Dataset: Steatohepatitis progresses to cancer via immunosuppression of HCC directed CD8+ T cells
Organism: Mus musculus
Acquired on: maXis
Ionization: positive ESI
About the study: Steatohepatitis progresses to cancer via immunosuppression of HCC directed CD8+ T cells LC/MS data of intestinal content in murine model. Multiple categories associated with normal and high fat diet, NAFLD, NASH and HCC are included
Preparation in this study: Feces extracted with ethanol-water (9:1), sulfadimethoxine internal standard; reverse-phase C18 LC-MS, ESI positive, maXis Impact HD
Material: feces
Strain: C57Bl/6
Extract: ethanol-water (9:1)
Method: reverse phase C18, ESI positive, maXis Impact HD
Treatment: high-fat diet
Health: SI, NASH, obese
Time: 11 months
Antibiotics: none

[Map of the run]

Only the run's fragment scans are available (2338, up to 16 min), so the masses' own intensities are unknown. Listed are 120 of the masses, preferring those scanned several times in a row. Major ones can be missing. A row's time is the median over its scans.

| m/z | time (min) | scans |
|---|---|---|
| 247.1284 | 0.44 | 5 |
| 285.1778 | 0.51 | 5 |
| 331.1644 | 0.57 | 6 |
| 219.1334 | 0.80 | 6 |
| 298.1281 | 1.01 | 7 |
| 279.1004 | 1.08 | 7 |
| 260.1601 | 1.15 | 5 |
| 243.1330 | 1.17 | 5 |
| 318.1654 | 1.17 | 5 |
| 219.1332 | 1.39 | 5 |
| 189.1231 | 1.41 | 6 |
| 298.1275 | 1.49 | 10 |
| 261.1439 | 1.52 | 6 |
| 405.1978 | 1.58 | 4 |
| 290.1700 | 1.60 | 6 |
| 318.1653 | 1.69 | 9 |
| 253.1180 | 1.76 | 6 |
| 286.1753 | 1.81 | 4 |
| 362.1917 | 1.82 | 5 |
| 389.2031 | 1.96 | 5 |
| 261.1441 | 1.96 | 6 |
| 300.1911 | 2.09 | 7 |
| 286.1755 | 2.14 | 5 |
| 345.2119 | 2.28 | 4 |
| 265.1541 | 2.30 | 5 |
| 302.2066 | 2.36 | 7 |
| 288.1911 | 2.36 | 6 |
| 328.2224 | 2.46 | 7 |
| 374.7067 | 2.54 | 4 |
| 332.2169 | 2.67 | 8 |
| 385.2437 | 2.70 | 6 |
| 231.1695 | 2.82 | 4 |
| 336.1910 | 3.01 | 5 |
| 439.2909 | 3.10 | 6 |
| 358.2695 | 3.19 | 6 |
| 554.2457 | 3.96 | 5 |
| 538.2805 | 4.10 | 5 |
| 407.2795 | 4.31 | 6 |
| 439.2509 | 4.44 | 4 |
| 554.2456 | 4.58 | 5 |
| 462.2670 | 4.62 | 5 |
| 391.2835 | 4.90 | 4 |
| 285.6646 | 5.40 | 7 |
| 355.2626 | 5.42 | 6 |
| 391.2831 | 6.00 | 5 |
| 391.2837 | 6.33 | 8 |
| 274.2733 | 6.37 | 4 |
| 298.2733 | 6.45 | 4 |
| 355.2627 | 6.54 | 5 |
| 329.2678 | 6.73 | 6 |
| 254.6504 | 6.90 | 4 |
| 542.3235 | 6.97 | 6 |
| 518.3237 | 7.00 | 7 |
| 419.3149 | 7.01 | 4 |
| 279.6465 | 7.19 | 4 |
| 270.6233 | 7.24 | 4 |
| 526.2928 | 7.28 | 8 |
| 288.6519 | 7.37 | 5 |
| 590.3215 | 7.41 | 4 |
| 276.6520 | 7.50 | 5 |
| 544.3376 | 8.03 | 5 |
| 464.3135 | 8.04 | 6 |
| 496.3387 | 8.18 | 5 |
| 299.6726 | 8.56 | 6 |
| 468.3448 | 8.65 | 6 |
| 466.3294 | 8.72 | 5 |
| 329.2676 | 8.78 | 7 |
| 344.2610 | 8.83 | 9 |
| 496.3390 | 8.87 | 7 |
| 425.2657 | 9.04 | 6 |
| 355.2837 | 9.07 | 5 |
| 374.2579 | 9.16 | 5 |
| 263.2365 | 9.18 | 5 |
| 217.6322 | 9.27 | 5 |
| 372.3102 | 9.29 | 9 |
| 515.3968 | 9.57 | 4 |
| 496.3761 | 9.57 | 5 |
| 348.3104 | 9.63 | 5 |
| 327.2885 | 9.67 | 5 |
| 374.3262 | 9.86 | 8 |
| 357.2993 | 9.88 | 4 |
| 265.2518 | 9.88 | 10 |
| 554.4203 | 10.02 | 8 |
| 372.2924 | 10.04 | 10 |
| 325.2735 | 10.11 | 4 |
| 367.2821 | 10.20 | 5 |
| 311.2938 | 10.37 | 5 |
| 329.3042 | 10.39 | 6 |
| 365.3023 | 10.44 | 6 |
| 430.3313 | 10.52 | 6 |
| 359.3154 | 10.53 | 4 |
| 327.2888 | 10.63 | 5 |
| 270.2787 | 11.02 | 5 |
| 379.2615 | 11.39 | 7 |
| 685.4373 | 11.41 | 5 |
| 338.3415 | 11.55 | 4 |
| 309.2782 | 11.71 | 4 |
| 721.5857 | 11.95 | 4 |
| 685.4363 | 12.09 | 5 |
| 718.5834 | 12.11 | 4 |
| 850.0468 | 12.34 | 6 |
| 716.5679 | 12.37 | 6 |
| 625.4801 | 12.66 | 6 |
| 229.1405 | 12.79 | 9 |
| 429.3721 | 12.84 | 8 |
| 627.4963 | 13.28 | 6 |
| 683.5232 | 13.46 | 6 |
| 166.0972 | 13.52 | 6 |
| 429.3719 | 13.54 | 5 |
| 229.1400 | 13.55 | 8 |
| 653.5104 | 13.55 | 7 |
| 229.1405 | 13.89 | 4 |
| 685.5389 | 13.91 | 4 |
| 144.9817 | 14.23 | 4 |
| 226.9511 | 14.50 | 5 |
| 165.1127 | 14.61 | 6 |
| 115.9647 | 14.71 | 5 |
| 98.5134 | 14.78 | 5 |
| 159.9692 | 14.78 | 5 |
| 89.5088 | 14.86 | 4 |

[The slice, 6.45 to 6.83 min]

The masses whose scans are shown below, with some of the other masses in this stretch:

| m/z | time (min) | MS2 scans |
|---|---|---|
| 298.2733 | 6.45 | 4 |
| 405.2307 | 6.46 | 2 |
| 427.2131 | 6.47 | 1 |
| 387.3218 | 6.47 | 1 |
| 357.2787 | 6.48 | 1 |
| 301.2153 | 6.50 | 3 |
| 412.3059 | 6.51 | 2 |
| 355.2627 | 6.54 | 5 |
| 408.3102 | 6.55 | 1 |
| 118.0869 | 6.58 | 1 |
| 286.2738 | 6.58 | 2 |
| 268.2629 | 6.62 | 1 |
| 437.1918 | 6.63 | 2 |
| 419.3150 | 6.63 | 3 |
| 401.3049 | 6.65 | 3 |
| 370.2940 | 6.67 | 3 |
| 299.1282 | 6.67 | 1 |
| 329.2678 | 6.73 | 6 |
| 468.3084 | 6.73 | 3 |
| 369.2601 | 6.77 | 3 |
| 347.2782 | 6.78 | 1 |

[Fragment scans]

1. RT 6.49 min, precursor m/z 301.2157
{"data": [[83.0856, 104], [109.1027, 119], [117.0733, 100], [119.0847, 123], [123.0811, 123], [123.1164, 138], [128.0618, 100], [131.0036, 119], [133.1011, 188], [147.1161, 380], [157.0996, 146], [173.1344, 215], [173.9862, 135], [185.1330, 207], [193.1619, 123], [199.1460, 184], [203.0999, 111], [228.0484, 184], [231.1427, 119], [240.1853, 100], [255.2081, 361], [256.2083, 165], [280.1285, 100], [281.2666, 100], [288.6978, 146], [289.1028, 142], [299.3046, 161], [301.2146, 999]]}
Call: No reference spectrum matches. Formula: undetermined. Low-mass fragments fit 133.1011 C10H13+, 123.1164 C9H15+, 123.0811 C8H11O+, 83.0856 C6H11+.

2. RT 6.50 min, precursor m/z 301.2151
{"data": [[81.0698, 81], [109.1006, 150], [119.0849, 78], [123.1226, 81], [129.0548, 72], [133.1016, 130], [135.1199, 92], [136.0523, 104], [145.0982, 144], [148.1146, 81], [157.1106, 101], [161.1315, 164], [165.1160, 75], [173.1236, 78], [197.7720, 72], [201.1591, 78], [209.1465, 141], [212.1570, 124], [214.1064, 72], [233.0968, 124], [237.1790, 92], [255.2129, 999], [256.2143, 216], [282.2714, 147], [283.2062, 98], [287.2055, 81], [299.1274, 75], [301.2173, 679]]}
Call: Ion formula C20H29O2+; adduct and structure open.

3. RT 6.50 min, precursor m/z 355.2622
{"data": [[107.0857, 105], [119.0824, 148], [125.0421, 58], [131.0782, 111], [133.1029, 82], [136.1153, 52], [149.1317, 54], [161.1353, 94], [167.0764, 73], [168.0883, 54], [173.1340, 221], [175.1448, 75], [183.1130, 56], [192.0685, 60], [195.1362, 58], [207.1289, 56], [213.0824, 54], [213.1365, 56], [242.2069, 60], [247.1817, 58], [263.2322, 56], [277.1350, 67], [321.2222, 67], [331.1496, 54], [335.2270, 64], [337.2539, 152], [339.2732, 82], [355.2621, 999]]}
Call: Best ion formula, uncertain: C24H35O2+.

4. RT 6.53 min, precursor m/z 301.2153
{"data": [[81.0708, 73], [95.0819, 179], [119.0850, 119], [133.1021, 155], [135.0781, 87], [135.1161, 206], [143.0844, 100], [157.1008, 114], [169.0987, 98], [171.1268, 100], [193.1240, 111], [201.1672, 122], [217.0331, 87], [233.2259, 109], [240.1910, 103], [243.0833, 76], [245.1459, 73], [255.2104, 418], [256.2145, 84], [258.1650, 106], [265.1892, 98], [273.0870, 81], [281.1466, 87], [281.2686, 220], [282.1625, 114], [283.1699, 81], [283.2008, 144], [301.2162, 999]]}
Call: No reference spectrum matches. Formula: undetermined. Neutral losses: CH2O2 to 255.2104. Low-mass fragments fit 157.1008 C12H13+, 119.0850 C9H11+.

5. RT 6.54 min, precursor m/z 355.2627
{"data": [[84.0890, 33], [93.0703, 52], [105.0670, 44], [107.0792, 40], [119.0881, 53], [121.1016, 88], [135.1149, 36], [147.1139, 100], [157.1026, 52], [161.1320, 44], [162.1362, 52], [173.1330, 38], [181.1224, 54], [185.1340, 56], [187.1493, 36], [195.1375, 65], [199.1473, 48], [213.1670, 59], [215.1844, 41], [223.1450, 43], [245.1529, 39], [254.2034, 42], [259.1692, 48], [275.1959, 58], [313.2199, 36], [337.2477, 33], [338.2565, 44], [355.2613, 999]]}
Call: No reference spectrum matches. Formula: undetermined. Low-mass fragments fit 173.1330 C13H17+, 161.1320 C12H17+, 121.1016 C9H13+, 93.0703 C7H9+.

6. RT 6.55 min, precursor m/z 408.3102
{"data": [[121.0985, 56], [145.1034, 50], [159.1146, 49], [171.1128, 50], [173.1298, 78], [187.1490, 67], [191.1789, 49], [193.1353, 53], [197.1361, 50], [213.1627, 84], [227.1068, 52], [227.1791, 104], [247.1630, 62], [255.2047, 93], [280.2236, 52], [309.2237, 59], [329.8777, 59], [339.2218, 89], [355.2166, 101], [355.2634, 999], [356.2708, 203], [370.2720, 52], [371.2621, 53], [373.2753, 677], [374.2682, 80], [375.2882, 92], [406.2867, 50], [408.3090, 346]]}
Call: Ion formula C24H42NO4+; adduct and structure open. Estimated probability 0.99. Class: Steroids and steroid derivatives.
Fragment ions: m/z 187.1490 C14H19+ | m/z 191.1789 C14H23+ | m/z 355.2634 C24H35O2+ | m/z 356.2708 C24H36O2+• | m/z 373.2753 C24H37O3+ | m/z 374.2682 C23H36NO3+ | m/z 408.3090 C24H42NO4+ precursor

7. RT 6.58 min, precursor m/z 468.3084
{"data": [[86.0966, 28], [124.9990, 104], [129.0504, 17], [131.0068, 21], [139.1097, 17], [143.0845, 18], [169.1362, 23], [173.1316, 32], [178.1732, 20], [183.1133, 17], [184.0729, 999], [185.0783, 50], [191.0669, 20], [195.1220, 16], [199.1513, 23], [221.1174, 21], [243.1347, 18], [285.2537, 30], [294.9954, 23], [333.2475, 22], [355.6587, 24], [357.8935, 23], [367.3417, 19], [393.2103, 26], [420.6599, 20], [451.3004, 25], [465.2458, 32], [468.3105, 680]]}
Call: Ion formula C22H47NO7P+; adduct and structure open. Estimated probability 0.98. Class: Glycerophospholipids. A better scan would help confirm this.
Fragment ions: m/z 124.9990 C2H6O4P+ | m/z 184.0729 C5H15NO4P+ | m/z 468.3105 C22H47NO7P+ precursor

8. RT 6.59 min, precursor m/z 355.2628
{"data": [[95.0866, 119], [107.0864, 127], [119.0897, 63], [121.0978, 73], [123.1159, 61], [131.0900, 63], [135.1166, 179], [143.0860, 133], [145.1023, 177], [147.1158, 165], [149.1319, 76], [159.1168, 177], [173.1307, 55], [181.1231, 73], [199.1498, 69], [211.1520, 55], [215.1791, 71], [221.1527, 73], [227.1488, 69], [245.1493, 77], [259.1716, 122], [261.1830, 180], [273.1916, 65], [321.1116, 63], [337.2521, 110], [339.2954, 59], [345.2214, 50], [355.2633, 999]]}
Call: Ion formula C24H35O2+; adduct and structure open.

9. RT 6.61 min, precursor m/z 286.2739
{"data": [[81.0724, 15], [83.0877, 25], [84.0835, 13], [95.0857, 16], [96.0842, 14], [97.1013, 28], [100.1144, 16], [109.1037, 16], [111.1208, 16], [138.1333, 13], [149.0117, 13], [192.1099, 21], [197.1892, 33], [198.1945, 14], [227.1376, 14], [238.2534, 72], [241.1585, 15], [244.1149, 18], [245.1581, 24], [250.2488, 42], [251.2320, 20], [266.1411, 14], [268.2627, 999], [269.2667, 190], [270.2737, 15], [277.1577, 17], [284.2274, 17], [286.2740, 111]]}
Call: Likely formula C17H35NO2 ([M+H]+, ion C17H36NO2+). A better scan would help confirm this. Estimated probability 0.86.
Fragment ions: m/z 238.2534 C16H32N+ | m/z 268.2627 C17H34NO+ | m/z 286.2740 C17H36NO2+ precursor

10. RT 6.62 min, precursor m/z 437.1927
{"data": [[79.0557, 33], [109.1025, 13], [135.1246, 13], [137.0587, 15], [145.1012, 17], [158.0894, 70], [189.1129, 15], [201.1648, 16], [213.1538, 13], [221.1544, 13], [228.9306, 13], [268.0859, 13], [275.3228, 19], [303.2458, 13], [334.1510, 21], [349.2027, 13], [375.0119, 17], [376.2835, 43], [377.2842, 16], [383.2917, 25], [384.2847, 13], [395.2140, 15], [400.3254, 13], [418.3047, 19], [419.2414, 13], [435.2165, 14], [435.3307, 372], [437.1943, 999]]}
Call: Best ion formula, uncertain: C24H30NaO6+. Another ion of the same compound would help confirm this.

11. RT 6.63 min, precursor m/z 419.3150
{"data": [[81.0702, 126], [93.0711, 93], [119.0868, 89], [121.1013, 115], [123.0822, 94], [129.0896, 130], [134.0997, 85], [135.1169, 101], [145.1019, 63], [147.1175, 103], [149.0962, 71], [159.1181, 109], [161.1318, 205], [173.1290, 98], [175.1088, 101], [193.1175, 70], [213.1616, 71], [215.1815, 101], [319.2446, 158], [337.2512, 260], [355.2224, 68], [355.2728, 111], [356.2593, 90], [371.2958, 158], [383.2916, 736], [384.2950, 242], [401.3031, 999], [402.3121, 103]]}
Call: Ion formula C26H43O4+; adduct and structure open. A better scan would help confirm this.

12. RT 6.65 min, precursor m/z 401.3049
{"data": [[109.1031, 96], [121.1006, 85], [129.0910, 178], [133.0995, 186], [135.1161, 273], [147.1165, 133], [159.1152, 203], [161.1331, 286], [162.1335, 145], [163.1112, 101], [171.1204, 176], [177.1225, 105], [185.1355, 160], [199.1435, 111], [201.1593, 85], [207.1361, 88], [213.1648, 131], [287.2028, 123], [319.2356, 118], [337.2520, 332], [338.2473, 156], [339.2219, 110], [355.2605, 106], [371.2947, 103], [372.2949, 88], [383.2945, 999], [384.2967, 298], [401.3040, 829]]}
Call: Ion formula C26H41O3+; adduct and structure open. A better scan would help confirm this. Estimated probability 0.96.
Fragment ions: m/z 121.1006 C9H13+ | m/z 129.0910 C7H13O2+ | m/z 135.1161 C10H15+ | m/z 147.1165 C11H15+ | m/z 161.1331 C12H17+ | m/z 163.1112 C11H15O+ | m/z 213.1648 C16H21+ | m/z 337.2520 C24H33O+ | m/z 371.2947 C25H39O2+ | m/z 383.2945 C26H39O2+ | m/z 401.3040 C26H41O3+ precursor
Structure candidates for C26H40O3 [M+H]+, most likely first: COC(=O)C=CCC(C)C1CCC2C3CC=C4CC(O)CCC4(C)C3CCC12C: 0.04 | CC(=O)C12CCCCC1CC1C3CC(C)C4(O)CC(=O)CCC4(C)C3CCC12C: 0.03 | CC(CCC(=O)O)C1CCC2C3CC=C4C(C)(C)C(=O)CCC4(C)C3CCC12C: 0.03 | none of these: 0.90

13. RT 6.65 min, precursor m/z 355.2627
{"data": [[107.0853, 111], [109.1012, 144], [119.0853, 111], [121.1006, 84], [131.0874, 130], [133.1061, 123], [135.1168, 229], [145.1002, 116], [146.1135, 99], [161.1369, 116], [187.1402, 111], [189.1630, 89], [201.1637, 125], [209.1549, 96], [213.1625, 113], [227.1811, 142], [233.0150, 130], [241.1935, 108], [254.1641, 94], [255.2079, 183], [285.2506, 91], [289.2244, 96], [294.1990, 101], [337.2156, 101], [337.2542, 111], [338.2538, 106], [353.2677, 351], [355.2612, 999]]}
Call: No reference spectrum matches. Formula: undetermined. Low-mass fragments fit 135.1168 C10H15+, 121.1006 C9H13+, 119.0853 C9H11+, 109.1012 C8H13+, 107.0853 C8H11+.

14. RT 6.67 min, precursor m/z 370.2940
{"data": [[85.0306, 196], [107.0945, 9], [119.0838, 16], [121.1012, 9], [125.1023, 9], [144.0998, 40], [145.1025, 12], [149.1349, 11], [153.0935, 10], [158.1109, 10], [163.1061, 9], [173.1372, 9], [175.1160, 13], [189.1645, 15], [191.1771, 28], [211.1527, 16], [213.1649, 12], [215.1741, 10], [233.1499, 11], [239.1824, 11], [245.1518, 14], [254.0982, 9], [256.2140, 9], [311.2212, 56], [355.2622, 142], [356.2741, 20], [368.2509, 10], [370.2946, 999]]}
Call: Best ion formula, uncertain: C21H40NO4+.

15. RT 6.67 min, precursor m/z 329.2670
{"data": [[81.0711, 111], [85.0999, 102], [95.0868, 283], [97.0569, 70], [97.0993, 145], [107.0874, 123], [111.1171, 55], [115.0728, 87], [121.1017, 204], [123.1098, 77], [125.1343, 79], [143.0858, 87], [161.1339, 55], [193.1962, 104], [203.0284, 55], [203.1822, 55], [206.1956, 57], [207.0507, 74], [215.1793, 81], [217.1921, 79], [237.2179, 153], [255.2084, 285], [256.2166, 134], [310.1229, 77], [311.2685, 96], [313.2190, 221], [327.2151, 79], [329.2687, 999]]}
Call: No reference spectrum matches. Formula: undetermined. Low-mass fragments fit 121.1017 C9H13+, 111.1171 C8H15+.

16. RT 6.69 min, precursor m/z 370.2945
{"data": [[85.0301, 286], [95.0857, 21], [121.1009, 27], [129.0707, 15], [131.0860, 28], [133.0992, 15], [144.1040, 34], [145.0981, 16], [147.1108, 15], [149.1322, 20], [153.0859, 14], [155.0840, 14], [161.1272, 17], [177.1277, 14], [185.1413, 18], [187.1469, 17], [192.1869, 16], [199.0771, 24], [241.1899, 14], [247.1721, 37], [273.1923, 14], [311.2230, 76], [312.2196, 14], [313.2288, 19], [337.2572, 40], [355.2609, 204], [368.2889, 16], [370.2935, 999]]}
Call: Best ion formula, uncertain: C21H40NO4+.

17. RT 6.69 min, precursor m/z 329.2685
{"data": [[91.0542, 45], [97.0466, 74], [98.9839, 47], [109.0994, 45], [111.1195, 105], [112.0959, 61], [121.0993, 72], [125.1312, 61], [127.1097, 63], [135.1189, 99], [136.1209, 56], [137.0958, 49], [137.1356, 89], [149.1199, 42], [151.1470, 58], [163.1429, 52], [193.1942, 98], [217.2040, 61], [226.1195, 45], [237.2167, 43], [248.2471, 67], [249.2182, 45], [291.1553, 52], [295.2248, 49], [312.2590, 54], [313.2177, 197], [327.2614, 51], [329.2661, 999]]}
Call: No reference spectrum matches. Formula: undetermined. Low-mass fragments fit 91.0542 C7H7+.

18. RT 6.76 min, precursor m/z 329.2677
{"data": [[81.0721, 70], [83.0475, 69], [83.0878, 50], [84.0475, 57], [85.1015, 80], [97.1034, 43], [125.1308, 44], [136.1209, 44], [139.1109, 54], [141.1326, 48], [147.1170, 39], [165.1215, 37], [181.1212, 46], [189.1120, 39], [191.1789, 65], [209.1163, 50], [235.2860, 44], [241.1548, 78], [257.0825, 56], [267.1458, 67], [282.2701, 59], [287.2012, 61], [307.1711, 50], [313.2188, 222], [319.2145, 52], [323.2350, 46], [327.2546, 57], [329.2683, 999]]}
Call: Best ion formula, uncertain: C19H37O4+. Another ion of the same compound would help confirm this.

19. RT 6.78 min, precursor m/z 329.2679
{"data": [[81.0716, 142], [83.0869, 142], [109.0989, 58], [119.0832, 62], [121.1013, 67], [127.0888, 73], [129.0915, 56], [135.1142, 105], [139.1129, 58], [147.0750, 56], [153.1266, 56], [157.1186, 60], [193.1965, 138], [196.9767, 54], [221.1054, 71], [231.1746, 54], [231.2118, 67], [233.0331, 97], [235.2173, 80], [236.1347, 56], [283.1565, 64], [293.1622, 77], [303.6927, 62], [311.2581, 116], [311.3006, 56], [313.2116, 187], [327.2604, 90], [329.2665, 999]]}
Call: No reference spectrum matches. Formula: undetermined. Neutral losses: H2O to 311.2581. Low-mass fragments fit 129.0915 C7H13O2+, 121.1013 C9H13+.

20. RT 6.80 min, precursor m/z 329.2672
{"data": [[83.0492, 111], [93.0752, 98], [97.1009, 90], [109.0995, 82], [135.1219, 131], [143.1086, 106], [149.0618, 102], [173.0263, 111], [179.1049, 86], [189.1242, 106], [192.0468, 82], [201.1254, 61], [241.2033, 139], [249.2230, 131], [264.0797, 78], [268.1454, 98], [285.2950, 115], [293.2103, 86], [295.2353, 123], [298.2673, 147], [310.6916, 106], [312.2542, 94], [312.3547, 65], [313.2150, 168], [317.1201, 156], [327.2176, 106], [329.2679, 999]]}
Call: Best ion formula, uncertain: C19H37O4+. Another ion of the same compound would help confirm this.

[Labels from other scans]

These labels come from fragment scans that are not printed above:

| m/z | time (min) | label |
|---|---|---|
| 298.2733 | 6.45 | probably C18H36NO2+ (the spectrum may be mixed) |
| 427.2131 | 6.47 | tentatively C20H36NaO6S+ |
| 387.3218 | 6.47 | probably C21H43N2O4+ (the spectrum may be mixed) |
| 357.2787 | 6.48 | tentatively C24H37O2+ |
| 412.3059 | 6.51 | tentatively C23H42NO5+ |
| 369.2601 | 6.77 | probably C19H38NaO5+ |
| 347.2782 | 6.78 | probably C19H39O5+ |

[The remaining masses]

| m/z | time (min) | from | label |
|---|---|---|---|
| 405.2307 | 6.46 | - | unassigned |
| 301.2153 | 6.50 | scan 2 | probably C20H29O2+ |
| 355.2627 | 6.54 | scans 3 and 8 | tentatively C24H35O2+ |
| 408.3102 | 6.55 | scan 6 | C24H42NO4+ |
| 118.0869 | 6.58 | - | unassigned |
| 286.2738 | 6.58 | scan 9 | probably C17H35NO2 [M+H]+ |
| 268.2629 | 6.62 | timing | probably [M+H-H2O]+ of the molecule that gives 286.2738 (C17H35NO2) |
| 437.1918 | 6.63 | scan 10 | tentatively C24H30NaO6+ |
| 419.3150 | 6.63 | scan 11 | probably C26H43O4+ |
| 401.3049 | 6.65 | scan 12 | probably C26H41O3+ |
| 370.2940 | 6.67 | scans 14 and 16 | tentatively C21H40NO4+ |
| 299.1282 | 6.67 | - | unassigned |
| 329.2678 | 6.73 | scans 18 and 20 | tentatively C19H37O4+ |
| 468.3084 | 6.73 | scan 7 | probably C22H47NO7P+ |

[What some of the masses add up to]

- At 6.58 min, 2 masses probably come from one molecule, C17H35NO2: 286.2738 [M+H]+ and 268.2629 [M+H-H2O]+.